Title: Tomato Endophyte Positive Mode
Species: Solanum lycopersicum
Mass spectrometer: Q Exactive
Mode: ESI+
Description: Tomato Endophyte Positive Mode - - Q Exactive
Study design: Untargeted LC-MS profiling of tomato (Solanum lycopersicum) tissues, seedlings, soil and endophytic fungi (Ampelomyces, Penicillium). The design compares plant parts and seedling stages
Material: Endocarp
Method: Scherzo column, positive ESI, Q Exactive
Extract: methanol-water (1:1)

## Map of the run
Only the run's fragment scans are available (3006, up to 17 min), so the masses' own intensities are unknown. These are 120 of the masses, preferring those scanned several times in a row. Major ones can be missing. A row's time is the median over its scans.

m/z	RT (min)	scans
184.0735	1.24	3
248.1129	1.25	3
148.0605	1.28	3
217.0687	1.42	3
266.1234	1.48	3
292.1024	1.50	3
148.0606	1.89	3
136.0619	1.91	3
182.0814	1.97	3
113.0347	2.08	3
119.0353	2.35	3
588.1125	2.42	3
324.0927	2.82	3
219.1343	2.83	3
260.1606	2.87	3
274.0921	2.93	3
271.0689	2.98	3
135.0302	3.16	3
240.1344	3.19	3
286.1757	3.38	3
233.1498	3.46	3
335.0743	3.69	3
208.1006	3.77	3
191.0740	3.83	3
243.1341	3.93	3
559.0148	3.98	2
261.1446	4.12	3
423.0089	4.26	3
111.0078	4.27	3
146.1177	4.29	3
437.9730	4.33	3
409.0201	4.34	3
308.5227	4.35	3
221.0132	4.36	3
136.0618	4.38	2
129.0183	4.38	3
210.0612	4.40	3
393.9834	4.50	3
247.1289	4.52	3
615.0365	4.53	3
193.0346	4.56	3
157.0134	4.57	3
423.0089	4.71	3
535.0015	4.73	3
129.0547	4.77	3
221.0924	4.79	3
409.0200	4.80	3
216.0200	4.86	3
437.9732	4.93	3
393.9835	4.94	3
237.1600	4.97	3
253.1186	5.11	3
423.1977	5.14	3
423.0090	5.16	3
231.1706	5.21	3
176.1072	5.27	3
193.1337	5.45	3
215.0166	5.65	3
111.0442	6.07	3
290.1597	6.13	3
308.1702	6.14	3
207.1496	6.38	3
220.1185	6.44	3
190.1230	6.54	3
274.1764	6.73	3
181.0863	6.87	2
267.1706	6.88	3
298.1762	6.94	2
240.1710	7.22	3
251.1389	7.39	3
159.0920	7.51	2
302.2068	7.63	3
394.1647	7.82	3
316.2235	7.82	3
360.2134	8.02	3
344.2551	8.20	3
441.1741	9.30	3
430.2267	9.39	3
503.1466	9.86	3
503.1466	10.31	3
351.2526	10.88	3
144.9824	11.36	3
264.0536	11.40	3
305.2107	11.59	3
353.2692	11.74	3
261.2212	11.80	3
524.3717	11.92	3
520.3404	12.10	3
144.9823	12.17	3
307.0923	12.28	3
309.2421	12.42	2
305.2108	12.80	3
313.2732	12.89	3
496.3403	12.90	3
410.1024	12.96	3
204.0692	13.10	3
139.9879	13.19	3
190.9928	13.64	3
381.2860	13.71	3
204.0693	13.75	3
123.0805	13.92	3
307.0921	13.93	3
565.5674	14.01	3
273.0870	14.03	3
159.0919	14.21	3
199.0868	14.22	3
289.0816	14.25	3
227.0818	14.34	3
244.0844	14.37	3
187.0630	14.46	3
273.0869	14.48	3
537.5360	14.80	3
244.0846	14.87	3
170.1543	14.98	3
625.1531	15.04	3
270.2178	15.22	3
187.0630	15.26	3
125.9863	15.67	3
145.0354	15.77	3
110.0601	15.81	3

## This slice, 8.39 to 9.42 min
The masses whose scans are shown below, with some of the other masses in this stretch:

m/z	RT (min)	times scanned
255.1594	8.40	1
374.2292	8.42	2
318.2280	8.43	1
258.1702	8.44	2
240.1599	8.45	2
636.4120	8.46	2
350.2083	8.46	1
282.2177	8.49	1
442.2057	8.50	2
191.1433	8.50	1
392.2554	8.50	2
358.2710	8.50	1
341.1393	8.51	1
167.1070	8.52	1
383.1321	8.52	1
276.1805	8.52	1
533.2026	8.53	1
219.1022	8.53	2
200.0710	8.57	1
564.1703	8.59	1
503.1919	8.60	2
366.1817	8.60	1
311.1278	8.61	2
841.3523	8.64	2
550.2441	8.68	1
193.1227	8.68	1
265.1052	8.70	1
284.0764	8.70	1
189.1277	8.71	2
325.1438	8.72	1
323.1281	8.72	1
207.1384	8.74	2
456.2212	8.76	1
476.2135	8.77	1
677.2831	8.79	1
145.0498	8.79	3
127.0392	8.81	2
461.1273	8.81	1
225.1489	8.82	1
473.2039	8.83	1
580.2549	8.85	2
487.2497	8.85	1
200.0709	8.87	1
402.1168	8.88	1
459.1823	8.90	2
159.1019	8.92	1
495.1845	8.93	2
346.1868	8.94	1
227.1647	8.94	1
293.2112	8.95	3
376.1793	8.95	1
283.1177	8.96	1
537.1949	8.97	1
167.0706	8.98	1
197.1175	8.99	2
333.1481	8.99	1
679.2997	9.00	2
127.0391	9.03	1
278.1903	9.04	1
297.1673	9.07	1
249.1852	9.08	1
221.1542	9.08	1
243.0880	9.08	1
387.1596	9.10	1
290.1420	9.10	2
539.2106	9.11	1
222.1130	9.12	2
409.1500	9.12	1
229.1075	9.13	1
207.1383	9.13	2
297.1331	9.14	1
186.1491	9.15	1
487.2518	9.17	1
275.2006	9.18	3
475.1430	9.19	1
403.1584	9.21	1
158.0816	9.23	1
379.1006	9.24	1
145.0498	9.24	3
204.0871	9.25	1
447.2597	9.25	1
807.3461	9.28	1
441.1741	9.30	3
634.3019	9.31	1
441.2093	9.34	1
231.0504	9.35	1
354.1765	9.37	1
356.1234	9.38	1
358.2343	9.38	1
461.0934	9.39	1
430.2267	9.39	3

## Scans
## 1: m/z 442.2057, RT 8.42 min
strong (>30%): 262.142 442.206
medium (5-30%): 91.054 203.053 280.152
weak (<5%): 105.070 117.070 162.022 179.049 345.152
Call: C19H33NNaO9+; most likely C19H33NO9 as [M+Na]+. No structure assigned. Confidence 0.96.
Fragment ions: 442.206 precursor; 345.152 C14H26NaO8+ loss of C5H7NO; 280.152 C13H23NNaO4+; 262.142 C13H21NNaO3+; 203.053 C6H12NaO6+; 179.049 C13H7O+; 117.070 C9H9+; 105.070 C8H9+; 91.054 C7H7+

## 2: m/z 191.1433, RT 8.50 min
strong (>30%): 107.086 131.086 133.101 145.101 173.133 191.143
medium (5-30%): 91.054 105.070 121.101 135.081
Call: Composition C13H19O+; not identified further. Confidence 1.00.
Fragment ions: 191.143 precursor; 173.133 C13H17+ loss of H2O; 145.101 C11H13+ loss of C2H6O; 135.081 C9H11O+ loss of C4H8; 133.101 C10H13+ loss of C3H6O; 131.086 C10H11+ loss of C3H8O; 121.101 C9H13+ loss of C4H6O; 107.086 C8H11+ loss of C5H8O; 105.070 C8H9+ loss of C5H10O; 91.054 C7H7+

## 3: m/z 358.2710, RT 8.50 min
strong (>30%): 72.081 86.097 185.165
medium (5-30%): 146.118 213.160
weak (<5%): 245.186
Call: C18H36N3O4+; most likely C18H35N3O4 as [M+H]+. No structure assigned. Confidence 0.99. Likely class: Polypeptides.
Fragment ions: 213.160 C11H21N2O2+; 185.165 C10H21N2O+; 146.118 C7H16NO2+; 86.097 C5H12N+; 72.081 C4H10N+

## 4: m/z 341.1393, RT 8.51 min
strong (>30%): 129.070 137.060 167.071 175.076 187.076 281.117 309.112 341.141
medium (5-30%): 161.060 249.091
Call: Composition C20H21O5+; not identified further. Confidence 1.00.
Fragment ions: 341.141 precursor; 309.112 C19H17O4+ loss of CH4O; 281.117 C18H17O3+ loss of C2H4O2; 249.091 C17H13O2+ loss of C3H8O3; 187.076 C12H11O2+; 175.076 C11H11O2+; 167.071 C9H11O3+; 161.060 C10H9O2+; 137.060 C8H9O2+; 129.070 C10H9+

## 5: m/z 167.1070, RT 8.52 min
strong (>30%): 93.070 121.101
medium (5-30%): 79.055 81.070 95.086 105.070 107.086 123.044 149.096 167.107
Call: C10H15O2+; most likely C10H14O2 as [M+H]+. No structure assigned. Confidence 0.94.
Candidates for C10H14O2 [M+H]+, with the chance of each: Nepetalactone, CC1=COC(=O)C2C(C)CCC12, p=0.04; 3-propan-2-ylidene-5-prop-1-en-2-yloxolan-2-one, C=C(C)C1CC(=C(C)C)C(=O)O1, p=0.04; Mintlactone, CC1=C2CCC(C)CC2OC1=O, p=0.04; 2,4-dimethyl-3-(2-methylprop-1-enyl)-2H-furan-5-one, CC(C)=CC1=C(C)C(=O)OC1C, p=0.04; something else, p=0.84
Fragment ions: 167.107 precursor; 149.096 C10H13O+ loss of H2O; 123.044 C7H7O2+ loss of C3H8; 121.101 C9H13+ loss of CH2O2; 107.086 C8H11+ loss of C2H4O2; 105.070 C8H9+ loss of C2H6O2; 95.086 C7H11+ loss of C3H4O2; 93.070 C7H9+ loss of C3H6O2; 81.070 C6H9+ loss of C4H6O2; 79.055 C6H7+ loss of C4H8O2

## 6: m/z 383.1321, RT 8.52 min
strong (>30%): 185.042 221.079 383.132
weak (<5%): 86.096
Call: C16H24NaO9+; most likely C16H24O9 as [M+Na]+. No structure assigned. Confidence 0.99.
Fragment ions: 383.132 precursor; 221.079 C10H14NaO4+; 185.042 C6H10NaO5+

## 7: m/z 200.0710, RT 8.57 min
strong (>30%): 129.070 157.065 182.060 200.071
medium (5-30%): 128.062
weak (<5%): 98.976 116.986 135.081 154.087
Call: Composition C12H10NO2+; not identified further. May be an in-source fragment. Confidence 1.00.
Fragment ions: 200.071 precursor; 182.060 C12H8NO+ loss of H2O; 157.065 C11H9O+ loss of HNCO; 129.070 C10H9+ loss of C2HNO2

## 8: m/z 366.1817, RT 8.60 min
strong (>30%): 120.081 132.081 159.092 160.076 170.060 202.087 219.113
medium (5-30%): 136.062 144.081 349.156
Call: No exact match. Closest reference: Trp-Phe, NC(Cc1c[nH]c2ccccc12)C(=O)NC(Cc1ccccc1)C(=O)O ([M+H]+ 352.1656), shifted by +14.0157 (+CH2). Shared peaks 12, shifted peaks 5. So [M+H]+ of C21H23N3O3. Treat the relationship as a lead only.
Fragment ions: 349.156 C21H21N2O3+ loss of NH3; 202.087 C12H12NO2+; 170.060 C11H8NO+; 160.076 C10H10NO+; 159.092 C10H11N2+; 144.081 C10H10N+; 132.081 C9H10N+; 120.081 C8H10N+

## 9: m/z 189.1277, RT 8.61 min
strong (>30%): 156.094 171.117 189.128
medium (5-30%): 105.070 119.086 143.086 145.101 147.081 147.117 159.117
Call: Composition C13H17O+; not identified further. Confidence 1.00.
Fragment ions: 189.128 precursor; 171.117 C13H15+ loss of H2O; 159.117 C12H15+ loss of CH2O; 156.094 C12H12+•; 147.117 C11H15+ loss of C2H2O; 147.081 C10H11O+ loss of C3H6; 145.101 C11H13+ loss of C2H4O; 143.086 C11H11+ loss of C2H6O; 119.086 C9H11+ loss of C4H6O; 105.070 C8H9+ loss of C5H8O

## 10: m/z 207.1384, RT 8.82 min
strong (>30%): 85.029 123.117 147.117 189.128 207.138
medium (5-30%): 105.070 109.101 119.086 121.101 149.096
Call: Composition C13H19O2+; not identified further. Confidence 1.00.
Fragment ions: 207.138 precursor; 189.128 C13H17O+ loss of H2O; 149.096 C10H13O+ loss of C3H6O; 147.117 C11H15+ loss of C2H4O2; 123.117 C9H15+ loss of C4H4O2; 121.101 C9H13+ loss of C4H6O2; 119.086 C9H11+ loss of C4H8O2; 109.101 C8H13+ loss of C5H6O2; 105.070 C8H9+; 85.029 C4H5O2+

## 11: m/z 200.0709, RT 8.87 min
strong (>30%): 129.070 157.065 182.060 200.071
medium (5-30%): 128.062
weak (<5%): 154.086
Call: Composition C12H10NO2+; not identified further. Confidence 1.00.
Fragment ions: 200.071 precursor; 182.060 C12H8NO+ loss of H2O; 157.065 C11H9O+ loss of HNCO; 129.070 C10H9+ loss of C2HNO2

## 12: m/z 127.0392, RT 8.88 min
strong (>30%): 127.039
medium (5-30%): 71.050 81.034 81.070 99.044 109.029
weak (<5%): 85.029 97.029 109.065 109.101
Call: Composition C6H7O3+; not identified further. Confidence 1.00.
Fragment ions: 127.039 precursor; 109.029 C6H5O2+ loss of H2O; 99.044 C5H7O2+ loss of CO; 97.029 C5H5O2+ loss of CH2O; 85.029 C4H5O2+ loss of C2H2O; 81.034 C5H5O+ loss of CH2O2; 71.050 C4H7O+ loss of C2O2

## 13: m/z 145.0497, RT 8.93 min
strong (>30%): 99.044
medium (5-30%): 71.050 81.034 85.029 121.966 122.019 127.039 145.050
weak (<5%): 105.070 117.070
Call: Composition C6H9O4+; not identified further. Confidence 1.00.
Fragment ions: 145.050 precursor; 127.039 C6H7O3+ loss of H2O; 99.044 C5H7O2+ loss of CH2O2; 85.029 C4H5O2+ loss of C2H4O2; 81.034 C5H5O+ loss of CH2O2 + H2O; 71.050 C4H7O+ loss of C2H2O3

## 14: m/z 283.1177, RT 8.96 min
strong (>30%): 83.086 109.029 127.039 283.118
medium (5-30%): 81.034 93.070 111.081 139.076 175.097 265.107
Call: C14H19O6+; most likely C14H18O6 as [M+H]+. No structure assigned. Confidence 0.73.
Fragment ions: 283.118 precursor; 265.107 C14H17O5+ loss of H2O; 175.097 C8H15O4+; 139.076 C8H11O2+; 127.039 C6H7O3+; 111.081 C7H11O+; 109.029 C6H5O2+; 93.070 C7H9+; 83.086 C6H11+; 81.034 C5H5O+

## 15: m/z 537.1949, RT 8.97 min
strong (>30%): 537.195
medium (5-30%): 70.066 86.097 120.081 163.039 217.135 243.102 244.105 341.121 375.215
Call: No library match. Tentative formulas, best first: C21H33N2O14+ 0.08. Small ions: 120.081 C8H10N+, 86.097 C5H12N+, 70.066 C4H8N+. Commonly read as 120.081 (phenylalanine immonium), 86.097 (leucine or isoleucine immonium), 70.066 (proline immonium), though other structures fit.

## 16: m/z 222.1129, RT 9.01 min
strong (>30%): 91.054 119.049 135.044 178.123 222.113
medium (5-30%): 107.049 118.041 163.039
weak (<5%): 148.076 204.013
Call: Composition C12H16NO3+; not identified further. Confidence 1.00.
Fragment ions: 222.113 precursor; 178.123 C11H16NO+ loss of CO2; 163.039 C9H7O3+ loss of C3H9N; 135.044 C8H7O2+ loss of C4H9NO; 119.049 C8H7O+; 118.041 C8H6O+•; 107.049 C7H7O+; 91.054 C7H7+

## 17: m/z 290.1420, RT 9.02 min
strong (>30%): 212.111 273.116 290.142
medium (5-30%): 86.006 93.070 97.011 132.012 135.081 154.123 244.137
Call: C13H24NO4S+; most likely C13H23NO4S as [M+H]+. No structure assigned. Confidence 0.98. Likely class: Carboxylic acids and derivatives.
Candidates for C13H23NO4S [M+H]+, with the chance of each: COC(=O)CCCCCCCC1NC(C(=O)O)CS1 (in silico), p=0.19; something else, p=0.81
Fragment ions: 290.142 precursor; 273.116 C13H21O4S+ loss of NH3; 244.137 C12H22NO2S+ loss of CH2O2; 212.111 C11H18NOS+ loss of C2H6O3; 154.123 C9H16NO+; 135.081 C9H11O+; 132.012 C4H6NO2S+; 97.011 C5H5S+; 93.070 C7H9+; 86.006 C3H4NS+

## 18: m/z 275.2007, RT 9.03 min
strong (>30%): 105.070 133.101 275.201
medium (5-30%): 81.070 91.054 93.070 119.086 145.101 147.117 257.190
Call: Composition C18H27O2+; not identified further. Confidence 1.00. Likely class: Fatty Acyls.
Fragment ions: 275.201 precursor; 257.190 C18H25O+ loss of H2O; 147.117 C11H15+; 145.101 C11H13+; 133.101 C10H13+; 119.086 C9H11+; 105.070 C8H9+; 93.070 C7H9+; 91.054 C7H7+; 81.070 C6H9+

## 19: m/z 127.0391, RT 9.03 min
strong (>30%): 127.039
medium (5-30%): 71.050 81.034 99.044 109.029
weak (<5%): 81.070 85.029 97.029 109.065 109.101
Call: Composition C6H7O3+; not identified further. Confidence 1.00.
Fragment ions: 127.039 precursor; 109.029 C6H5O2+ loss of H2O; 99.044 C5H7O2+ loss of CO; 97.029 C5H5O2+ loss of CH2O; 85.029 C4H5O2+ loss of C2H2O; 81.034 C5H5O+ loss of CH2O2; 71.050 C4H7O+ loss of C2O2

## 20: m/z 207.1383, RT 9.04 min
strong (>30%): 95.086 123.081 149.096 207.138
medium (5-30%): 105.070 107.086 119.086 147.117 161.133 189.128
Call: Composition C13H19O2+; not identified further. May be an in-source fragment. Confidence 1.00.
Fragment ions: 207.138 precursor; 189.128 C13H17O+ loss of H2O; 161.133 C12H17+ loss of CH2O2; 149.096 C10H13O+ loss of C3H6O; 147.117 C11H15+ loss of C2H4O2; 123.081 C8H11O+ loss of C5H8O; 119.086 C9H11+ loss of C4H8O2; 107.086 C8H11+; 105.070 C8H9+; 95.086 C7H11+

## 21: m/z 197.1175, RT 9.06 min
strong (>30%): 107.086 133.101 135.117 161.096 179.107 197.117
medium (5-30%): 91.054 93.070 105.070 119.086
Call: C11H16O3, seen as [M+H]+. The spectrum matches Loliolide, CC1(C)CC(O)CC2(C)OC(=O)C=C12 (MSI level 2). Class: Organoheterocyclic compounds / Benzofurans.
Fragment ions: 197.117 precursor; 179.107 C11H15O2+ loss of H2O; 161.096 C11H13O+ loss of 2 H2O; 135.117 C10H15+ loss of CH2O3; 133.101 C10H13+ loss of CH2O2 + H2O; 119.086 C9H11+ loss of C2H6O3; 107.086 C8H11+ loss of C3H6O3; 105.070 C8H9+ loss of C3H8O3; 93.070 C7H9+; 91.054 C7H7+

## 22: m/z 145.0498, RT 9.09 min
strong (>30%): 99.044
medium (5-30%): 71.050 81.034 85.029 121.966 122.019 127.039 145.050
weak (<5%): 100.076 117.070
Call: Composition C6H9O4+; not identified further. Confidence 1.00.
Fragment ions: 145.050 precursor; 127.039 C6H7O3+ loss of H2O; 99.044 C5H7O2+ loss of CH2O2; 85.029 C4H5O2+ loss of C2H4O2; 81.034 C5H5O+ loss of CH2O2 + H2O; 71.050 C4H7O+ loss of C2H2O3

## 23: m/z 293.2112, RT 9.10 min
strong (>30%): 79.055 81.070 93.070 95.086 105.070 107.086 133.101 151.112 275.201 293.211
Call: Composition C18H29O3+; not identified further. Confidence 1.00. Likely class: Fatty Acyls.
Fragment ions: 293.211 precursor; 275.201 C18H27O2+ loss of H2O; 151.112 C10H15O+; 133.101 C10H13+; 107.086 C8H11+; 105.070 C8H9+; 95.086 C7H11+; 93.070 C7H9+; 81.070 C6H9+; 79.055 C6H7+

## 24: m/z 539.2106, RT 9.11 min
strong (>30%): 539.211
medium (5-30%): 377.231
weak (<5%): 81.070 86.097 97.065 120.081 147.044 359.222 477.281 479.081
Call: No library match. No confident formula. Small ions: 120.081 C8H10N+, 86.097 C5H12N+, 81.070 C6H9+.

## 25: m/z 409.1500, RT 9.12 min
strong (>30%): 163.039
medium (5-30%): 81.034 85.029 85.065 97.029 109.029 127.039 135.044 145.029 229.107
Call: Composition C20H25O9+; not identified further. Confidence 1.00.
Fragment ions: 229.107 C11H17O5+; 163.039 C9H7O3+; 145.029 C9H5O2+; 135.044 C8H7O2+; 127.039 C6H7O3+; 109.029 C6H5O2+; 97.029 C5H5O2+; 85.065 C5H9O+; 85.029 C4H5O2+; 81.034 C5H5O+

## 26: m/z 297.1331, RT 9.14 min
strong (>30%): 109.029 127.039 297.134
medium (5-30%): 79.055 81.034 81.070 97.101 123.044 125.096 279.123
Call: C15H21O6+; most likely C15H20O6 as [M+H]+. No structure assigned. Confidence 0.92.
Fragment ions: 297.134 precursor; 279.123 C15H19O5+ loss of H2O; 127.039 C6H7O3+; 125.096 C8H13O+; 123.044 C7H7O2+; 109.029 C6H5O2+; 97.101 C7H13+; 81.070 C6H9+; 81.034 C5H5O+; 79.055 C6H7+

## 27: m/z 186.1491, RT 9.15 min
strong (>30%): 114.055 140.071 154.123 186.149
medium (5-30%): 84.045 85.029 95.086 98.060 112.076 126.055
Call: Composition C10H20NO2+; not identified further. Confidence 0.96.
Fragment ions: 186.149 precursor; 154.123 C9H16NO+ loss of CH4O; 114.055 C5H8NO2+ loss of C5H12; 112.076 C6H10NO+ loss of C4H10O; 98.060 C5H8NO+ loss of C5H12O; 95.086 C7H11+ loss of C3H9NO2; 85.029 C4H5O2+; 84.045 C4H6NO+

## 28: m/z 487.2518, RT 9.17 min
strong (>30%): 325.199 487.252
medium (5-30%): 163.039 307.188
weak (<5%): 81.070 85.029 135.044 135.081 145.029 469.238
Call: C22H40NaO10+; most likely C22H40O10 as [M+Na]+. No structure assigned. Confidence 0.96.
Fragment ions: 487.252 precursor; 325.199 C16H30NaO5+; 307.188 C16H28NaO4+; 163.039 C9H7O3+

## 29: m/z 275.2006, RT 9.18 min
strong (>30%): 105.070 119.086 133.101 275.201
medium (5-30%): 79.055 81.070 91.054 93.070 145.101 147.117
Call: Composition C18H27O2+; not identified further. Confidence 1.00. Likely class: Fatty Acyls.
Fragment ions: 275.201 precursor; 147.117 C11H15+; 145.101 C11H13+; 133.101 C10H13+; 119.086 C9H11+; 105.070 C8H9+; 93.070 C7H9+; 91.054 C7H7+; 81.070 C6H9+; 79.055 C6H7+

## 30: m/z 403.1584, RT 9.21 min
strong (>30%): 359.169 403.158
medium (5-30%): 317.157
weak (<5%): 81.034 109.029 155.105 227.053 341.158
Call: C16H28NaO10+; most likely C16H28O10 as [M+Na]+. No structure assigned. Confidence 0.99.
Fragment ions: 403.158 precursor; 359.169 C15H28NaO8+ loss of CO2; 317.157 C13H26NaO7+ loss of C3H2O3; 109.029 C6H5O2+

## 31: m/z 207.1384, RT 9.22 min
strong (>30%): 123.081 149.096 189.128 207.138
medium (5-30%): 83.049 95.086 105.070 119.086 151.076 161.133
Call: Composition C13H19O2+; not identified further. May be an in-source fragment. Confidence 1.00.
Fragment ions: 207.138 precursor; 189.128 C13H17O+ loss of H2O; 161.133 C12H17+ loss of CH2O2; 151.076 C9H11O2+ loss of C4H8; 149.096 C10H13O+ loss of C3H6O; 123.081 C8H11O+ loss of C5H8O; 119.086 C9H11+ loss of C4H8O2; 105.070 C8H9+; 95.086 C7H11+; 83.049 C5H7O+

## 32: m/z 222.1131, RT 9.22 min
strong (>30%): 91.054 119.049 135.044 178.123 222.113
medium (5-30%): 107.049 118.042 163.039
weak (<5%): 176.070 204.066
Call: Composition C12H16NO3+; not identified further. Confidence 1.00.
Fragment ions: 222.113 precursor; 178.123 C11H16NO+ loss of CO2; 163.039 C9H7O3+ loss of C3H9N; 135.044 C8H7O2+ loss of C4H9NO; 119.049 C8H7O+; 118.042 C8H6O+•; 107.049 C7H7O+; 91.054 C7H7+

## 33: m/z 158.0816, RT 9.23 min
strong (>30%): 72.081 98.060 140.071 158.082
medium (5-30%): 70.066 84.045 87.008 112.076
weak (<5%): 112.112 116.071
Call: Composition C7H12NO3+; not identified further. Confidence 0.98.
Fragment ions: 158.082 precursor; 140.071 C7H10NO2+ loss of H2O; 112.076 C6H10NO+ loss of CH2O2; 98.060 C5H8NO+ loss of C2H4O2; 87.008 C3H3O3+ loss of C4H9N; 84.045 C4H6NO+ loss of C3H6O2; 72.081 C4H10N+ loss of C3H2O3; 70.066 C4H8N+ loss of C3H4O3

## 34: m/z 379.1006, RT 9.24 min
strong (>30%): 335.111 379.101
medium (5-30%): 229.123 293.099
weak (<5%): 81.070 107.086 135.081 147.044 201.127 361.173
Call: C16H20NaO9+; most likely C16H20O9 as [M+Na]+. No structure assigned. Confidence 0.96.
Candidates for C16H20O9 [M+Na]+, with the chance of each: O=C(O)CC(=O)OCC1OC(OCc2ccccc2)C(O)C(O)C1O, p=0.19; Cc1ccc(OC2OC(COC(=O)CC(=O)O)C(O)C(O)C2O)cc1 (in silico), p=0.05; something else, p=0.76
Fragment ions: 379.101 precursor; 335.111 C15H20NaO7+ loss of CO2; 293.099 C13H18NaO6+ loss of C3H2O3; 147.044 C9H7O2+; 135.081 C9H11O+; 107.086 C8H11+; 81.070 C6H9+

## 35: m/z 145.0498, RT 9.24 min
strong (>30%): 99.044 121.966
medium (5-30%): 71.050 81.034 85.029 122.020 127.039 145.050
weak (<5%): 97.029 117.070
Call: Composition C6H9O4+; not identified further. Confidence 1.00.
Fragment ions: 145.050 precursor; 127.039 C6H7O3+ loss of H2O; 99.044 C5H7O2+ loss of CH2O2; 85.029 C4H5O2+ loss of C2H4O2; 81.034 C5H5O+ loss of CH2O2 + H2O; 71.050 C4H7O+ loss of C2H2O3

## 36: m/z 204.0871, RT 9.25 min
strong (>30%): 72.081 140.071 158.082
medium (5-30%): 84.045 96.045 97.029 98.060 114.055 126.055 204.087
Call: C8H14NO5+; most likely C8H13NO5 as [M+H]+. No structure assigned. Confidence 0.94. Likely class: Carboxylic acids and derivatives.
Fragment ions: 204.087 precursor; 158.082 C7H12NO3+ loss of CH2O2; 140.071 C7H10NO2+ loss of CH2O2 + H2O; 126.055 C6H8NO2+ loss of C2H6O3; 114.055 C5H8NO2+ loss of C3H6O3; 98.060 C5H8NO+; 97.029 C5H5O2+; 96.045 C5H6NO+; 84.045 C4H6NO+; 72.081 C4H10N+

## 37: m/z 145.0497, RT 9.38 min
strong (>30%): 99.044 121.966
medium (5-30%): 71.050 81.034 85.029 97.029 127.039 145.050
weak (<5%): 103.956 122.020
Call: Composition C6H9O4+; not identified further. Confidence 1.00.
Fragment ions: 145.050 precursor; 127.039 C6H7O3+ loss of H2O; 99.044 C5H7O2+ loss of CH2O2; 97.029 C5H5O2+ loss of CH4O2; 85.029 C4H5O2+ loss of C2H4O2; 81.034 C5H5O+ loss of CH2O2 + H2O; 71.050 C4H7O+ loss of C2H2O3

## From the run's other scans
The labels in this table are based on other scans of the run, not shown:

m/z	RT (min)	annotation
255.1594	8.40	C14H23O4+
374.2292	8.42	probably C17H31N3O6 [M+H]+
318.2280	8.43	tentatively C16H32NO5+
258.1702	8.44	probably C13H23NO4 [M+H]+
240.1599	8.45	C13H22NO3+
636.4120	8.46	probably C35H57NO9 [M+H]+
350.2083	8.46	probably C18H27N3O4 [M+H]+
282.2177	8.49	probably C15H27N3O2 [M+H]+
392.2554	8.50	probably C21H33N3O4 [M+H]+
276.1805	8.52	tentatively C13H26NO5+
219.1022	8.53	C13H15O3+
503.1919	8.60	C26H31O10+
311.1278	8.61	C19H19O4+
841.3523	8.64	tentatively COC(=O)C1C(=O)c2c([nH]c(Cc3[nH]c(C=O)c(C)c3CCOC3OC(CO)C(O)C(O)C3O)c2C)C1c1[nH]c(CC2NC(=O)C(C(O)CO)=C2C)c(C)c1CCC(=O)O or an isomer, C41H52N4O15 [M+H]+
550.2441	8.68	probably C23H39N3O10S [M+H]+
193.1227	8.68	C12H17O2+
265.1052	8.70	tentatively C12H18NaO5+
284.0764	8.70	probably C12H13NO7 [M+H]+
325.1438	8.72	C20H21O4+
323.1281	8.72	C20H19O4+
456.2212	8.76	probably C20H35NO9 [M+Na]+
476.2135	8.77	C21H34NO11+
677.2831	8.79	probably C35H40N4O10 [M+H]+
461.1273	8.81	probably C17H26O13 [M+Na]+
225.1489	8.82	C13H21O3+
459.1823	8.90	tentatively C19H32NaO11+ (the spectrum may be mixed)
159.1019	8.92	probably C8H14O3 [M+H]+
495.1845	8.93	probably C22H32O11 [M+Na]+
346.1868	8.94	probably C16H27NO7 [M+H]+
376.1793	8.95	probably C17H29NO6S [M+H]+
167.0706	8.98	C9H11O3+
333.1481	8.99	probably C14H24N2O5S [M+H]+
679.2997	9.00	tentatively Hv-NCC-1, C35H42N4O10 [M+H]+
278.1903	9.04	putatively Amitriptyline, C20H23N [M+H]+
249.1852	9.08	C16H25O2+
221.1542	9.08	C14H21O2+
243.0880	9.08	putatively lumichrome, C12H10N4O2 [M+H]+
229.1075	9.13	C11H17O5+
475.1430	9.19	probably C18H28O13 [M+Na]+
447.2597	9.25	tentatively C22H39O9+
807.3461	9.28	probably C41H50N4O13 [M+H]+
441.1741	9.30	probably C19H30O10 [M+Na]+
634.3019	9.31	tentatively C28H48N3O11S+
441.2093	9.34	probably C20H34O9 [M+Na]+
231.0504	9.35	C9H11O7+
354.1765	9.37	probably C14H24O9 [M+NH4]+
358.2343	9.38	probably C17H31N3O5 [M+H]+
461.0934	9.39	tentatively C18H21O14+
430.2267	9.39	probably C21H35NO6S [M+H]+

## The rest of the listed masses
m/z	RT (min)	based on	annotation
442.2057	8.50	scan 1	probably C19H33NO9 [M+Na]+
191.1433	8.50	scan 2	C13H19O+
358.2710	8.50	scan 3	probably C18H35N3O4 [M+H]+
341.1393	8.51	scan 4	C20H21O5+
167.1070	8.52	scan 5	probably C10H14O2 [M+H]+
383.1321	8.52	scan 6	probably C16H24O9 [M+Na]+
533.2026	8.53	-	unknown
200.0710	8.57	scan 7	C12H10NO2+
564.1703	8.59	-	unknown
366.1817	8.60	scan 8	probably C21H23N3O3 [M+H]+
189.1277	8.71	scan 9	C13H17O+
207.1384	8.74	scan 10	C13H19O2+
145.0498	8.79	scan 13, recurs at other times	C6H9O4+ (perhaps background, or a peak's tail)
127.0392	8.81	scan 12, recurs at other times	C6H7O3+ (perhaps background, or a peak's tail)
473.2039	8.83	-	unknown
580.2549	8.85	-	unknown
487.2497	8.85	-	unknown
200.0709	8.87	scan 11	C12H10NO2+
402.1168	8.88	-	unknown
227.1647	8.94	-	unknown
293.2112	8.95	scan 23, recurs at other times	C18H29O3+ (perhaps background, or a peak's tail)
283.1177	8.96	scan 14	probably C14H18O6 [M+H]+
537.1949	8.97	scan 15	unknown
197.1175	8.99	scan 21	putatively Loliolide, C11H16O3 [M+H]+
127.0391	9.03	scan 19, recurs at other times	C6H7O3+ (perhaps background, or a peak's tail)
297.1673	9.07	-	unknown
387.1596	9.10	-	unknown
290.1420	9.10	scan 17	probably C13H23NO4S [M+H]+
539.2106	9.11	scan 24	unknown
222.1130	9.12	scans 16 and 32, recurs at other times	C12H16NO3+ (perhaps background, or a peak's tail)
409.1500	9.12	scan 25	C20H25O9+
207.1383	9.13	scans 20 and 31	C13H19O2+
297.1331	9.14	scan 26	probably C15H20O6 [M+H]+
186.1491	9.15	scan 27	C10H20NO2+
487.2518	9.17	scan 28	probably C22H40O10 [M+Na]+
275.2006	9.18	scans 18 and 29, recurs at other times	C18H27O2+ (perhaps background, or a peak's tail)
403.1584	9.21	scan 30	probably C16H28O10 [M+Na]+
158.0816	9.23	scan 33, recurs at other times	C7H12NO3+ (perhaps background, or a peak's tail)
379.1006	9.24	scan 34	probably C16H20O9 [M+Na]+
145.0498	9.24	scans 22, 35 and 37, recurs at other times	C6H9O4+ (perhaps background, or a peak's tail)
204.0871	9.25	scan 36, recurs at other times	probably C8H13NO5 [M+H]+ (perhaps background, or a peak's tail)
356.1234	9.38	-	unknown